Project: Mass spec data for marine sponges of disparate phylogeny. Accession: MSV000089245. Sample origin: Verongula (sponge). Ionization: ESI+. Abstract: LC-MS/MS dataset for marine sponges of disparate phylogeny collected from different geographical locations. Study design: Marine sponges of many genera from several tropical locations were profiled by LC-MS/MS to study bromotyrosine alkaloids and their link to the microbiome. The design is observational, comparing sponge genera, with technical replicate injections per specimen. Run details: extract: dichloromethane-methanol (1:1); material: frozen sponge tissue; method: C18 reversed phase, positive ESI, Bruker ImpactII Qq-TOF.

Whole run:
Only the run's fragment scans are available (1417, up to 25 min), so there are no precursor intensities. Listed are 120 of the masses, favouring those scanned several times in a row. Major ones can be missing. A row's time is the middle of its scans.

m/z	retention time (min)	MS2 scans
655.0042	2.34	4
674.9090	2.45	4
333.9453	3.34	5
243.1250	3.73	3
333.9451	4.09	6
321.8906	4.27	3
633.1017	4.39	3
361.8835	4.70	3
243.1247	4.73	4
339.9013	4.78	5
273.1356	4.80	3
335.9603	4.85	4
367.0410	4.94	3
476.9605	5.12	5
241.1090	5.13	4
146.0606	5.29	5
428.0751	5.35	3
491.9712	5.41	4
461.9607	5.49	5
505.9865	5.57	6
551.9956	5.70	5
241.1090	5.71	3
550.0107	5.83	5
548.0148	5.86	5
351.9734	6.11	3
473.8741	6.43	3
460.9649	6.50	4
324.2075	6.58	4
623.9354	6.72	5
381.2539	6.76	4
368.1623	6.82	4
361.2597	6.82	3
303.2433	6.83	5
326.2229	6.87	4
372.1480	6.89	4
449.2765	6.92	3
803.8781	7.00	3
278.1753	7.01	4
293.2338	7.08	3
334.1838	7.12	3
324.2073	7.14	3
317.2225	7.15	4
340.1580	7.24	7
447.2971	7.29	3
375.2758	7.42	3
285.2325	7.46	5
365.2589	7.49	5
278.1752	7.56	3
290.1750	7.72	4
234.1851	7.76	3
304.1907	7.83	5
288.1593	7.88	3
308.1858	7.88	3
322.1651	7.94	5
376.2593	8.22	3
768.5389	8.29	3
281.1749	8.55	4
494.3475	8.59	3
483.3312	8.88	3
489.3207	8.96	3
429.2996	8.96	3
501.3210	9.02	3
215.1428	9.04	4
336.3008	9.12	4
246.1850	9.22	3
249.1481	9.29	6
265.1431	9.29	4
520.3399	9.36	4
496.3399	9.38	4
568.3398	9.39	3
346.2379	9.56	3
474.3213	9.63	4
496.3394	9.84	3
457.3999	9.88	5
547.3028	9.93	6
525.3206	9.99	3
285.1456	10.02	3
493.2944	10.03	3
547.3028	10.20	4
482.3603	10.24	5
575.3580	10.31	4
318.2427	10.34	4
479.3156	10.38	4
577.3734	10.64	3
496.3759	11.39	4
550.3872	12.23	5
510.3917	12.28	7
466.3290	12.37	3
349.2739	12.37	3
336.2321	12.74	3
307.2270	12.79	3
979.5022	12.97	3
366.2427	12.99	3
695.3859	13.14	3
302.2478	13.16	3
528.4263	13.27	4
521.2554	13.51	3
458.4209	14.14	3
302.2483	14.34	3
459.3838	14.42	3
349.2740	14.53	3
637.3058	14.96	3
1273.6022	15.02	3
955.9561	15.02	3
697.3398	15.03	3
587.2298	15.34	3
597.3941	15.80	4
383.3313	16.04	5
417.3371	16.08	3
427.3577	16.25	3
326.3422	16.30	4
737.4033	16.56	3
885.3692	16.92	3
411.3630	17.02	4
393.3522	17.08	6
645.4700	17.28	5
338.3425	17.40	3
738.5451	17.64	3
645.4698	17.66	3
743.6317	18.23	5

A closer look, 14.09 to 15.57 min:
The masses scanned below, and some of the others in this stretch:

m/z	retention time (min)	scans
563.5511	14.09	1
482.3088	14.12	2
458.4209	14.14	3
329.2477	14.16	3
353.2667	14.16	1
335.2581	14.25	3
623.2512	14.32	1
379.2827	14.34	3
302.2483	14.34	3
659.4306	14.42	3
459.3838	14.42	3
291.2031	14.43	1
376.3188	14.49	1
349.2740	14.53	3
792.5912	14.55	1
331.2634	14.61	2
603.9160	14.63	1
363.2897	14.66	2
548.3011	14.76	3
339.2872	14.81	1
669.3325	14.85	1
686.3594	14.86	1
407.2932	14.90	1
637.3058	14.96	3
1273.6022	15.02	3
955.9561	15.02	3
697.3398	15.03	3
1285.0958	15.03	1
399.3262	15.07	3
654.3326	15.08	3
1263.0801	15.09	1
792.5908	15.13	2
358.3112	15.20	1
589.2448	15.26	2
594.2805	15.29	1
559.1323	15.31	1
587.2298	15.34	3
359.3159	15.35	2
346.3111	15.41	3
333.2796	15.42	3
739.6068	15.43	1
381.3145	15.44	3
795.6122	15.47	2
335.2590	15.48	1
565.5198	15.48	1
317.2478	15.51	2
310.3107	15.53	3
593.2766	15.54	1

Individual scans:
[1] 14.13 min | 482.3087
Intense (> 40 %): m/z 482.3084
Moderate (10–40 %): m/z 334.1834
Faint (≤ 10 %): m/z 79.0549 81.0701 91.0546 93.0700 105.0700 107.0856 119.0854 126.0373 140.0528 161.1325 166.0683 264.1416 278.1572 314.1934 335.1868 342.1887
Formula C30H43NO2S ([M+H]+), rings plus double bonds: 10. No structure assigned.
Assigned peaks: 482.3084: C30H44NO2S+ precursor | 342.1887: C21H28NOS+ | 334.1834: C19H28NO2S+ | 314.1934: C20H28NS+ | 278.1572: C16H24NOS+ | 264.1416: C15H22NOS+ | 166.0683: C9H12NS+ | 161.1325: C12H17+ | 140.0528: C7H10NS+ | 126.0373: C6H8NS+ | 119.0854: C9H11+ | 107.0856: C8H11+ | 105.0700: C8H9+ | 93.0700: C7H9+ | 91.0546: C7H7+ | 81.0701: C6H9+ | 79.0549: C6H7+

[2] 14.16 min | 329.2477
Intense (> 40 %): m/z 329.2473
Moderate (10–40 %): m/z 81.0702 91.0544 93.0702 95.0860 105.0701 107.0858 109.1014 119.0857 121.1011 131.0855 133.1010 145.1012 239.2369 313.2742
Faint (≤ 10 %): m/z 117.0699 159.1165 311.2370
Ion formula C22H33O2+; adduct and structure open. (p = 1.00).
Assigned peaks: 329.2473: C22H33O2+ precursor | 311.2370: C22H31O+ (loss of H2O) | 159.1165: C12H15+ | 145.1012: C11H13+ | 133.1010: C10H13+ | 131.0855: C10H11+ | 121.1011: C9H13+ | 119.0857: C9H11+ | 117.0699: C9H9+ | 109.1014: C8H13+ | 107.0858: C8H11+ | 105.0701: C8H9+ | 95.0860: C7H11+ | 93.0702: C7H9+ | 91.0544: C7H7+ | 81.0702: C6H9+

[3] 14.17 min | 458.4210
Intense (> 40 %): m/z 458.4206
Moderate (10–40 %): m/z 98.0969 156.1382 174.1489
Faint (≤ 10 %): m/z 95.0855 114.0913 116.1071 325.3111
Ion formula C27H56NO4+; adduct and structure open. (p = 0.99). Likely class: Fatty Acyls.
Assigned peaks: 458.4206: C27H56NO4+ precursor | 325.3111: C21H41O2+ | 174.1489: C9H20NO2+ | 156.1382: C9H18NO+ | 116.1071: C6H14NO+ | 114.0913: C6H12NO+ | 98.0969: C6H12N+ | 95.0855: C7H11+

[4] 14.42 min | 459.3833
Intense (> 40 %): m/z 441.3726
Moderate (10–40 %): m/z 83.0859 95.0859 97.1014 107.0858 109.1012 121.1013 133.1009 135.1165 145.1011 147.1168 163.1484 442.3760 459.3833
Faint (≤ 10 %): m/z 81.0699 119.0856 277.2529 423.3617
Likely formula C30H50O3 ([M+H]+, ion C30H51O3+). (p = 0.91).
Chance of each structure for C30H50O3 [M+H]+: Secogorgosterol, CC(C)C(C)C1(C)CC1C(C)C1CCC(C2CC=C3CC(O)CCC3(C)C2=O)C1(C)CCO, p=33% | other, p=67%
Assigned peaks: 459.3833: C30H51O3+ precursor | 441.3726: C30H49O2+ (loss of H2O) | 423.3617: C30H47O+ (loss of 2 H2O) | 277.2529: C19H33O+ | 163.1484: C12H19+ | 147.1168: C11H15+ | 145.1011: C11H13+ | 135.1165: C10H15+ | 133.1009: C10H13+ | 121.1013: C9H13+ | 119.0856: C9H11+ | 109.1012: C8H13+ | 107.0858: C8H11+ | 97.1014: C7H13+ | 95.0859: C7H11+ | 83.0859: C6H11+ | 81.0699: C6H9+

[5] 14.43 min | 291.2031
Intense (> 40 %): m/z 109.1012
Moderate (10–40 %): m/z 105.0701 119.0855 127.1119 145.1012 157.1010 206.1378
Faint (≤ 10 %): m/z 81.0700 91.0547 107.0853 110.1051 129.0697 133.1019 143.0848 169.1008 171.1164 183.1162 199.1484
Small ions: 127.1119 C8H15O+, 109.1012 C8H13+, 107.0853 C8H11+, 91.0547 C7H7+, 81.0700 C6H9+. Formula candidates: C12H27N4O4+, score 0.10.

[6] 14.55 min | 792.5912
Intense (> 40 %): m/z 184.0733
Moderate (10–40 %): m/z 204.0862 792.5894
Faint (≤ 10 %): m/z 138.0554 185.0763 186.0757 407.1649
Level 3: PC O-38:6 | C46H82NO7P | [M+H]+.
Assigned peaks: 792.5894: C46H83NO7P+ precursor | 184.0733: C5H15NO4P+ | 138.0554: C7H8NO2+

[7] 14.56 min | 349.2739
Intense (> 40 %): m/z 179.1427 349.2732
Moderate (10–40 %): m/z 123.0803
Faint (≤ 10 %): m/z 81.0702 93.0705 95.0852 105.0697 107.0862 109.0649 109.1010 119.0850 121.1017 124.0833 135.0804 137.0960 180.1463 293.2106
Ion formula C22H37O3+; adduct and structure open. (p = 1.00).
Assigned peaks: 349.2732: C22H37O3+ precursor | 293.2106: C18H29O3+ (loss of C4H8) | 179.1427: C12H19O+ | 137.0960: C9H13O+ | 135.0804: C9H11O+ | 123.0803: C8H11O+ | 109.0649: C7H9O+ | 95.0852: C7H11+

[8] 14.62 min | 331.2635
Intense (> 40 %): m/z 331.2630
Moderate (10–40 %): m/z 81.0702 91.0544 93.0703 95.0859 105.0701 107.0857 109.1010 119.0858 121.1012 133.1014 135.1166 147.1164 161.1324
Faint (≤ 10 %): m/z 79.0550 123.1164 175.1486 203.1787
Ion formula C22H35O2+; adduct and structure open. (p = 1.00). Likely class: Fatty Acyls.
Assigned peaks: 331.2630: C22H35O2+ precursor | 203.1787: C15H23+ | 175.1486: C13H19+ | 161.1324: C12H17+ | 147.1164: C11H15+ | 135.1166: C10H15+ | 133.1014: C10H13+ | 123.1164: C9H15+ | 121.1012: C9H13+ | 119.0858: C9H11+ | 109.1010: C8H13+ | 107.0857: C8H11+ | 105.0701: C8H9+ | 95.0859: C7H11+ | 93.0703: C7H9+ | 91.0544: C7H7+ | 81.0702: C6H9+ | 79.0550: C6H7+

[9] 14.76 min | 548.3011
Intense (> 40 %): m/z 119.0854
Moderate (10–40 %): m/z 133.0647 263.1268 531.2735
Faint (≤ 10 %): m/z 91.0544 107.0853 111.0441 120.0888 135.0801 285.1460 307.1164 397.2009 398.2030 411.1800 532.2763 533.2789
Likely formula C33H38O6 ([M+NH4]+, ion C33H42NO6+). A better scan would help confirm this. (p = 0.84).
Assigned peaks: 531.2735: C33H39O6+ (loss of NH3) | 397.2009: C24H29O5+ | 263.1268: C15H19O4+ | 135.0801: C9H11O+ | 133.0647: C9H9O+ | 119.0854: C9H11+

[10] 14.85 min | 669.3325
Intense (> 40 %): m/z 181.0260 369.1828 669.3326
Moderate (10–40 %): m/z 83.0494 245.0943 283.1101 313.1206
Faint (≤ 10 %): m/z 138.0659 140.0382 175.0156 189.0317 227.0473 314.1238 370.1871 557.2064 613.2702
Tentative composition C34H55O9P2+. (p = 0.57).
Assigned peaks: 669.3326: C34H55O9P2+ precursor | 613.2702: C30H47O9P2+ (loss of C4H8) | 557.2064: C26H39O9P2+ | 369.1828: C19H30O5P+ | 313.1206: C15H22O5P+ | 283.1101: C14H20O4P+ | 245.0943: C11H18O4P+ | 227.0473: C10H12O4P+ | 189.0317: C7H10O4P+ | 181.0260: C5H10O5P+ | 175.0156: C6H8O4P+ | 83.0494: C5H7O+

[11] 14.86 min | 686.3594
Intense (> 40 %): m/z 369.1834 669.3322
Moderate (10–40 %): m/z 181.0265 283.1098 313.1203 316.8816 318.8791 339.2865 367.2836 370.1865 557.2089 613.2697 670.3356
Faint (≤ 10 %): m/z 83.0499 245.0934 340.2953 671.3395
Likely formula C34H54O9P2 ([M+NH4]+, ion C34H58NO9P2+). (p = 0.77).
Assigned peaks: 669.3322: C34H55O9P2+ (loss of NH3) | 613.2697: C30H47O9P2+ (loss of C4H11N) | 367.2836: C22H39O4+ | 313.1203: C15H22O5P+ | 283.1098: C14H20O4P+ | 245.0934: C11H18O4P+ | 181.0265: C5H10O5P+ | 83.0499: C5H7O+

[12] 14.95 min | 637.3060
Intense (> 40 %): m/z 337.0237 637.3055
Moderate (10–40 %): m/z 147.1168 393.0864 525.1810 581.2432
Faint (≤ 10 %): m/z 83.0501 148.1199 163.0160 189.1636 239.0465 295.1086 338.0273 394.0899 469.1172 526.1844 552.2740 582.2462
Tentative composition C33H51O8P2+. (p = 0.58).
Chance of each structure for C33H50O8P2 [M+H]+: CC(C)(C)c1ccc(OP2(=O)OCC3(CO2)COP(=O)(Oc2ccc(C(C)(C)C)cc2C(C)(C)C)OC3)c(C(C)(C)C)c1, p=47% | other, p=53%
Assigned peaks: 637.3055: C33H51O8P2+ precursor | 581.2432: C29H43O8P2+ (loss of C4H8) | 525.1810: C25H35O8P2+ | 469.1172: C21H27O8P2+ | 393.0864: C15H23O8P2+ | 337.0237: C11H15O8P2+ | 295.1086: C15H20O4P+ | 239.0465: C11H12O4P+ | 189.1636: C14H21+ | 163.0160: C5H8O4P+ | 147.1168: C11H15+

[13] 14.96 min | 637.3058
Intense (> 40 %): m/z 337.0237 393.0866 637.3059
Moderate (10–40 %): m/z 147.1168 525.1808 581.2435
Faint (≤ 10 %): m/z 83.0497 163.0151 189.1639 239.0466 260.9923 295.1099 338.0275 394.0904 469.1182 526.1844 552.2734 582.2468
Tentative composition C33H51O8P2+. (p = 0.58).
Chance of each structure for C33H50O8P2 [M+H]+: CC(C)(C)c1ccc(OP2(=O)OCC3(CO2)COP(=O)(Oc2ccc(C(C)(C)C)cc2C(C)(C)C)OC3)c(C(C)(C)C)c1, p=47% | other, p=53%
Assigned peaks: 637.3059: C33H51O8P2+ precursor | 581.2435: C29H43O8P2+ (loss of C4H8) | 525.1808: C25H35O8P2+ | 469.1182: C21H27O8P2+ | 393.0866: C15H23O8P2+ | 337.0237: C11H15O8P2+ | 295.1099: C15H20O4P+ | 260.9923: C5H11O8P2+ | 239.0466: C11H12O4P+ | 163.0151: C5H8O4P+ | 147.1168: C11H15+ | 83.0497: C5H7O+

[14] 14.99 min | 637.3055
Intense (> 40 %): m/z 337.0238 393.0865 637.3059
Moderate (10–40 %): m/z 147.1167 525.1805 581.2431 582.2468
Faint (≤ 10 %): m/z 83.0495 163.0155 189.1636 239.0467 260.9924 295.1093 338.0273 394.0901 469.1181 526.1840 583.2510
Tentative composition C33H51O8P2+. (p = 0.58).
Chance of each structure for C33H50O8P2 [M+H]+: CC(C)(C)c1ccc(OP2(=O)OCC3(CO2)COP(=O)(Oc2ccc(C(C)(C)C)cc2C(C)(C)C)OC3)c(C(C)(C)C)c1, p=47% | other, p=53%
Assigned peaks: 637.3059: C33H51O8P2+ precursor | 581.2431: C29H43O8P2+ (loss of C4H8) | 525.1805: C25H35O8P2+ | 469.1181: C21H27O8P2+ | 393.0865: C15H23O8P2+ | 337.0238: C11H15O8P2+ | 295.1093: C15H20O4P+ | 239.0467: C11H12O4P+ | 189.1636: C14H21+ | 163.0155: C5H8O4P+ | 147.1167: C11H15+ | 83.0495: C5H7O+

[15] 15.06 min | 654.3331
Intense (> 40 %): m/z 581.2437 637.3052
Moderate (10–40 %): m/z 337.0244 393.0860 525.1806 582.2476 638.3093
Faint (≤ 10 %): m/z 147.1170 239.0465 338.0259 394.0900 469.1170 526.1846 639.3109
Tentative composition C33H54NO8P2+. This spectrum alone may not be enough to confirm it. (p = 0.55).
Chance of each structure for C33H50O8P2 [M+NH4]+: CC(C)(C)c1ccc(OP2(=O)OCC3(CO2)COP(=O)(Oc2ccc(C(C)(C)C)cc2C(C)(C)C)OC3)c(C(C)(C)C)c1, p=25% | other, p=75%
Assigned peaks: 637.3052: C33H51O8P2+ (loss of NH3) | 581.2437: C29H43O8P2+ (loss of C4H11N) | 525.1806: C25H35O8P2+ | 469.1170: C21H27O8P2+ | 393.0860: C15H23O8P2+ | 337.0244: C11H15O8P2+ | 239.0465: C11H12O4P+ | 147.1170: C11H15+

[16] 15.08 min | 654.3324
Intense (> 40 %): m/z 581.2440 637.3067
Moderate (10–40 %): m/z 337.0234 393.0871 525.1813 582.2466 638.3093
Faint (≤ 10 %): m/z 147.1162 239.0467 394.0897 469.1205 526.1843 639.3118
Tentative composition C33H54NO8P2+. This spectrum alone may not be enough to confirm it. (p = 0.65).
Chance of each structure for C33H50O8P2 [M+NH4]+: CC(C)(C)c1ccc(OP2(=O)OCC3(CO2)COP(=O)(Oc2ccc(C(C)(C)C)cc2C(C)(C)C)OC3)c(C(C)(C)C)c1, p=34% | other, p=66%
Assigned peaks: 637.3067: C33H51O8P2+ (loss of NH3) | 581.2440: C29H43O8P2+ (loss of C4H11N) | 525.1813: C25H35O8P2+ | 393.0871: C15H23O8P2+ | 337.0234: C11H15O8P2+ | 239.0467: C11H12O4P+ | 147.1162: C11H15+

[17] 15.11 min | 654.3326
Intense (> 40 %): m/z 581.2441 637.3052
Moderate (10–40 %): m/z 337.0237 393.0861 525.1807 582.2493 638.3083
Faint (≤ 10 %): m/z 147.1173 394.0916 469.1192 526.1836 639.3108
Tentative composition C33H54NO8P2+. This spectrum alone may not be enough to confirm it. (p = 0.64).
Chance of each structure for C33H50O8P2 [M+NH4]+: CC(C)(C)c1ccc(OP2(=O)OCC3(CO2)COP(=O)(Oc2ccc(C(C)(C)C)cc2C(C)(C)C)OC3)c(C(C)(C)C)c1, p=30% | other, p=70%
Assigned peaks: 637.3052: C33H51O8P2+ (loss of NH3) | 581.2441: C29H43O8P2+ (loss of C4H11N) | 525.1807: C25H35O8P2+ | 393.0861: C15H23O8P2+ | 337.0237: C11H15O8P2+ | 147.1173: C11H15+

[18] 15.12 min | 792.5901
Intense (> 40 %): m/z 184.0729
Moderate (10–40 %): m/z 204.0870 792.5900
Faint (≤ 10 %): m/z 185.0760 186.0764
Likely formula C46H82NO7P ([M+H]+, ion C46H83NO7P+). (p = 0.89). Likely class: Glycerophospholipids.
Assigned peaks: 792.5900: C46H83NO7P+ precursor | 184.0729: C5H15NO4P+

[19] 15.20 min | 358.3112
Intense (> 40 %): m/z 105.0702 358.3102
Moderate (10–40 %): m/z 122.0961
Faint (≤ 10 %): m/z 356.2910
Likely formula C24H39NO ([M+H]+, ion C24H40NO+). (p = 0.82).
Assigned peaks: 358.3102: C24H40NO+ precursor | 122.0961: C8H12N+ | 105.0702: C8H9+

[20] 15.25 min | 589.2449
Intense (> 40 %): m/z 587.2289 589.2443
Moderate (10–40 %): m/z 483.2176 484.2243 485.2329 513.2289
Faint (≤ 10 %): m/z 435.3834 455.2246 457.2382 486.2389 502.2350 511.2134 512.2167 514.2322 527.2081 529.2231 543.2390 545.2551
Tentative composition C35H33N4O5+.

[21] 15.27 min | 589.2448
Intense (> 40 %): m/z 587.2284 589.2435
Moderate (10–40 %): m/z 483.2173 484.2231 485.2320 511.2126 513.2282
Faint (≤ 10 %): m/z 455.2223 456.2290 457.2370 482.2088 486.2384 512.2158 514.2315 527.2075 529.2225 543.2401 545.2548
Tentative composition C35H33N4O5+.

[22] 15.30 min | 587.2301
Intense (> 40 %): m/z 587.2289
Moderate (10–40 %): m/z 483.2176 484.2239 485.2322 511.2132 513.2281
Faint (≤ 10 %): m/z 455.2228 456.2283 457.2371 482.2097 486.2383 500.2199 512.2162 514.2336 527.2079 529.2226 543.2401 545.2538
Precursor loses CO2 to 543.2401, C2H4O2 to 527.2079, C2H2O3 to 513.2281.

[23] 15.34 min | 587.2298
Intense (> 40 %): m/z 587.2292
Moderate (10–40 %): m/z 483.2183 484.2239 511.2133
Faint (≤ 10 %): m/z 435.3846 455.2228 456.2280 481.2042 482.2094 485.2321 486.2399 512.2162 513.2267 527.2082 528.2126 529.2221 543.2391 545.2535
Precursor loses CO2 to 543.2391, C2H4O2 to 527.2082.

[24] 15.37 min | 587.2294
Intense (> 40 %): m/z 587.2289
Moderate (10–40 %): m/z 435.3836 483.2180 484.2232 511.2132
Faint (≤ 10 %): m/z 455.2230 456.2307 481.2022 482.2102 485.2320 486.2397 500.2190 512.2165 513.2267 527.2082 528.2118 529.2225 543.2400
Precursor loses CO2 to 543.2400, C2H4O2 to 527.2082.

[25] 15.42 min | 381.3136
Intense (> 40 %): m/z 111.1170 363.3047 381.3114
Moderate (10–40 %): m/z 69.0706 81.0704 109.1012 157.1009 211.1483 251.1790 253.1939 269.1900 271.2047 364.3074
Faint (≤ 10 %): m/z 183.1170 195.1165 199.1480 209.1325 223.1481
Small ions: 157.1009 C12H13+, 111.1170 C8H15+, 109.1012 C8H13+.

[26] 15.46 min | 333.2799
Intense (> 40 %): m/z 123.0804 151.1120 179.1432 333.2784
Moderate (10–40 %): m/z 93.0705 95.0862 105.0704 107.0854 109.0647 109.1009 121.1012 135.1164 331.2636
Tentative composition C22H37O2+. (p = 0.74).
Assigned peaks: 333.2784: C22H37O2+ precursor | 179.1432: C12H19O+ | 151.1120: C10H15O+ | 135.1164: C10H15+ | 123.0804: C8H11O+ | 121.1012: C9H13+ | 109.1009: C8H13+ | 109.0647: C7H9O+ | 107.0854: C8H11+ | 105.0704: C8H9+ | 95.0862: C7H11+ | 93.0705: C7H9+

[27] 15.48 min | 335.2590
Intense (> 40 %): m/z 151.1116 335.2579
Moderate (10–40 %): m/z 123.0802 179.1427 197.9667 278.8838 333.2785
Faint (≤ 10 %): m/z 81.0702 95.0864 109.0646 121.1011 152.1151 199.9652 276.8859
Tentative composition C21H35O3+. (p = 0.54).
Assigned peaks: 335.2579: C21H35O3+ precursor | 179.1427: C12H19O+ | 151.1116: C10H15O+ | 123.0802: C8H11O+ | 121.1011: C9H13+ | 109.0646: C7H9O+ | 95.0864: C7H11+ | 81.0702: C6H9+

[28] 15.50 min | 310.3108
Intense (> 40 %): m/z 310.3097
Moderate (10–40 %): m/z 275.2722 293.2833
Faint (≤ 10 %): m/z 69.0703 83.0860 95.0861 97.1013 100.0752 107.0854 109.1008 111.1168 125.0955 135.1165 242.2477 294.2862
Likely formula C20H39NO ([M+H]+, ion C20H40NO+). (p = 0.83).
Assigned peaks: 310.3097: C20H40NO+ precursor | 293.2833: C20H37O+ (loss of NH3) | 275.2722: C20H35+ (loss of H2O + NH3) | 242.2477: C15H32NO+ (loss of C5H8) | 135.1165: C10H15+ | 125.0955: C8H13O+ | 111.1168: C8H15+ | 109.1008: C8H13+ | 107.0854: C8H11+ | 100.0752: C5H10NO+ | 97.1013: C7H13+ | 95.0861: C7H11+ | 83.0860: C6H11+ | 69.0703: C5H9+

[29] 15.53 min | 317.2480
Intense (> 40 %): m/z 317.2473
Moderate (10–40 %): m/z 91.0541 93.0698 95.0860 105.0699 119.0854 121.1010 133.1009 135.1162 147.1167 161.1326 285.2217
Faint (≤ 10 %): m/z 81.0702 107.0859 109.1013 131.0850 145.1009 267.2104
A weak lead: FA 20:5 methyl ester, C21H32O2, [M+H]+. (p = 0.57).
Assigned peaks: 317.2473: C21H33O2+ precursor | 285.2217: C20H29O+ (loss of CH4O) | 267.2104: C20H27+ | 161.1326: C12H17+ | 147.1167: C11H15+ | 145.1009: C11H13+ | 135.1162: C10H15+ | 133.1009: C10H13+ | 131.0850: C10H11+ | 121.1010: C9H13+ | 119.0854: C9H11+ | 109.1013: C8H13+ | 107.0859: C8H11+ | 105.0699: C8H9+ | 95.0860: C7H11+ | 93.0698: C7H9+ | 91.0541: C7H7+ | 81.0702: C6H9+

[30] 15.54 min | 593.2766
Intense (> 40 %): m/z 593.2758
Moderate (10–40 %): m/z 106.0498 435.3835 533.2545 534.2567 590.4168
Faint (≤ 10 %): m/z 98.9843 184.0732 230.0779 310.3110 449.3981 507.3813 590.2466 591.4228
Precursor loses C2H4O2 to 533.2545. Small ions: 106.0498 C3H8NO3+.

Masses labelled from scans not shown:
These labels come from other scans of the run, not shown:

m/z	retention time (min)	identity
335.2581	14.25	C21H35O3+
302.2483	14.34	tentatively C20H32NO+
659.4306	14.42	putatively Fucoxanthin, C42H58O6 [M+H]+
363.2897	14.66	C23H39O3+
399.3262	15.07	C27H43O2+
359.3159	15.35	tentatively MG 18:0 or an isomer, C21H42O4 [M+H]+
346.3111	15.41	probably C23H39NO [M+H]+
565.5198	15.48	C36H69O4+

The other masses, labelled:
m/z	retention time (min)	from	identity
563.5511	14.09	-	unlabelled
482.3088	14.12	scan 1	probably C30H43NO2S [M+H]+
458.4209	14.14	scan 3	C27H56NO4+
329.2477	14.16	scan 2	C22H33O2+
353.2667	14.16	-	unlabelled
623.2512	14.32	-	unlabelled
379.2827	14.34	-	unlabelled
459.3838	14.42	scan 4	probably C30H50O3 [M+H]+
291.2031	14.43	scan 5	unlabelled
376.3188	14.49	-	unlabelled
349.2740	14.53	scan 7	C22H37O3+
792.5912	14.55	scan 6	PC O-38:6, C46H82NO7P [M+H]+
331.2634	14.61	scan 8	C22H35O2+
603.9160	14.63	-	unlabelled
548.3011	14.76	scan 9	probably C33H38O6 [M+NH4]+
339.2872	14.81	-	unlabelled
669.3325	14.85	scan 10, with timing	probably [M+H]+ of the molecule that gives 686.3594 (C34H54O9P2)
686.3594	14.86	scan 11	probably C34H54O9P2 [M+NH4]+
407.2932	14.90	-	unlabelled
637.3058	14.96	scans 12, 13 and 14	tentatively C33H51O8P2+
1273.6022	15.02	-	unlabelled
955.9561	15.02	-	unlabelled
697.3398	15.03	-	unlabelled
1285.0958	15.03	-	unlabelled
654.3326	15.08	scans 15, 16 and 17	tentatively C33H54NO8P2+
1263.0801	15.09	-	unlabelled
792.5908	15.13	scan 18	probably C46H82NO7P [M+H]+
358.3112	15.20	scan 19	probably C24H39NO [M+H]+
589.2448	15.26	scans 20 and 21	tentatively C35H33N4O5+
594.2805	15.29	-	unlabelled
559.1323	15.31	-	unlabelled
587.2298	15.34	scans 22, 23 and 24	unlabelled
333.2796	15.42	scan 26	tentatively C22H37O2+
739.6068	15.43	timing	probably [2M+Na]+ of the molecule that gives 359.3159 (tentatively MG 18:0 or an isomer)
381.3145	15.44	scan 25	unlabelled
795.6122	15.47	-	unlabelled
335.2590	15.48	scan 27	tentatively C21H35O3+
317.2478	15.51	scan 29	tentatively FA 20:5 methyl ester, C21H32O2 [M+H]+
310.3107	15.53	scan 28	probably C20H39NO [M+H]+
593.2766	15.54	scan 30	unlabelled

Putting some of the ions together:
- At 14.86 min, 2 masses probably come from one molecule, C34H54O9P2: 686.3594 [M+NH4]+ and 669.3325 [M+H]+.
- At 15.35 min, 2 masses probably come from one molecule, tentatively MG 18:0 or an isomer (C21H42O4): 359.3159 [M+H]+ and 739.6068 [2M+Na]+.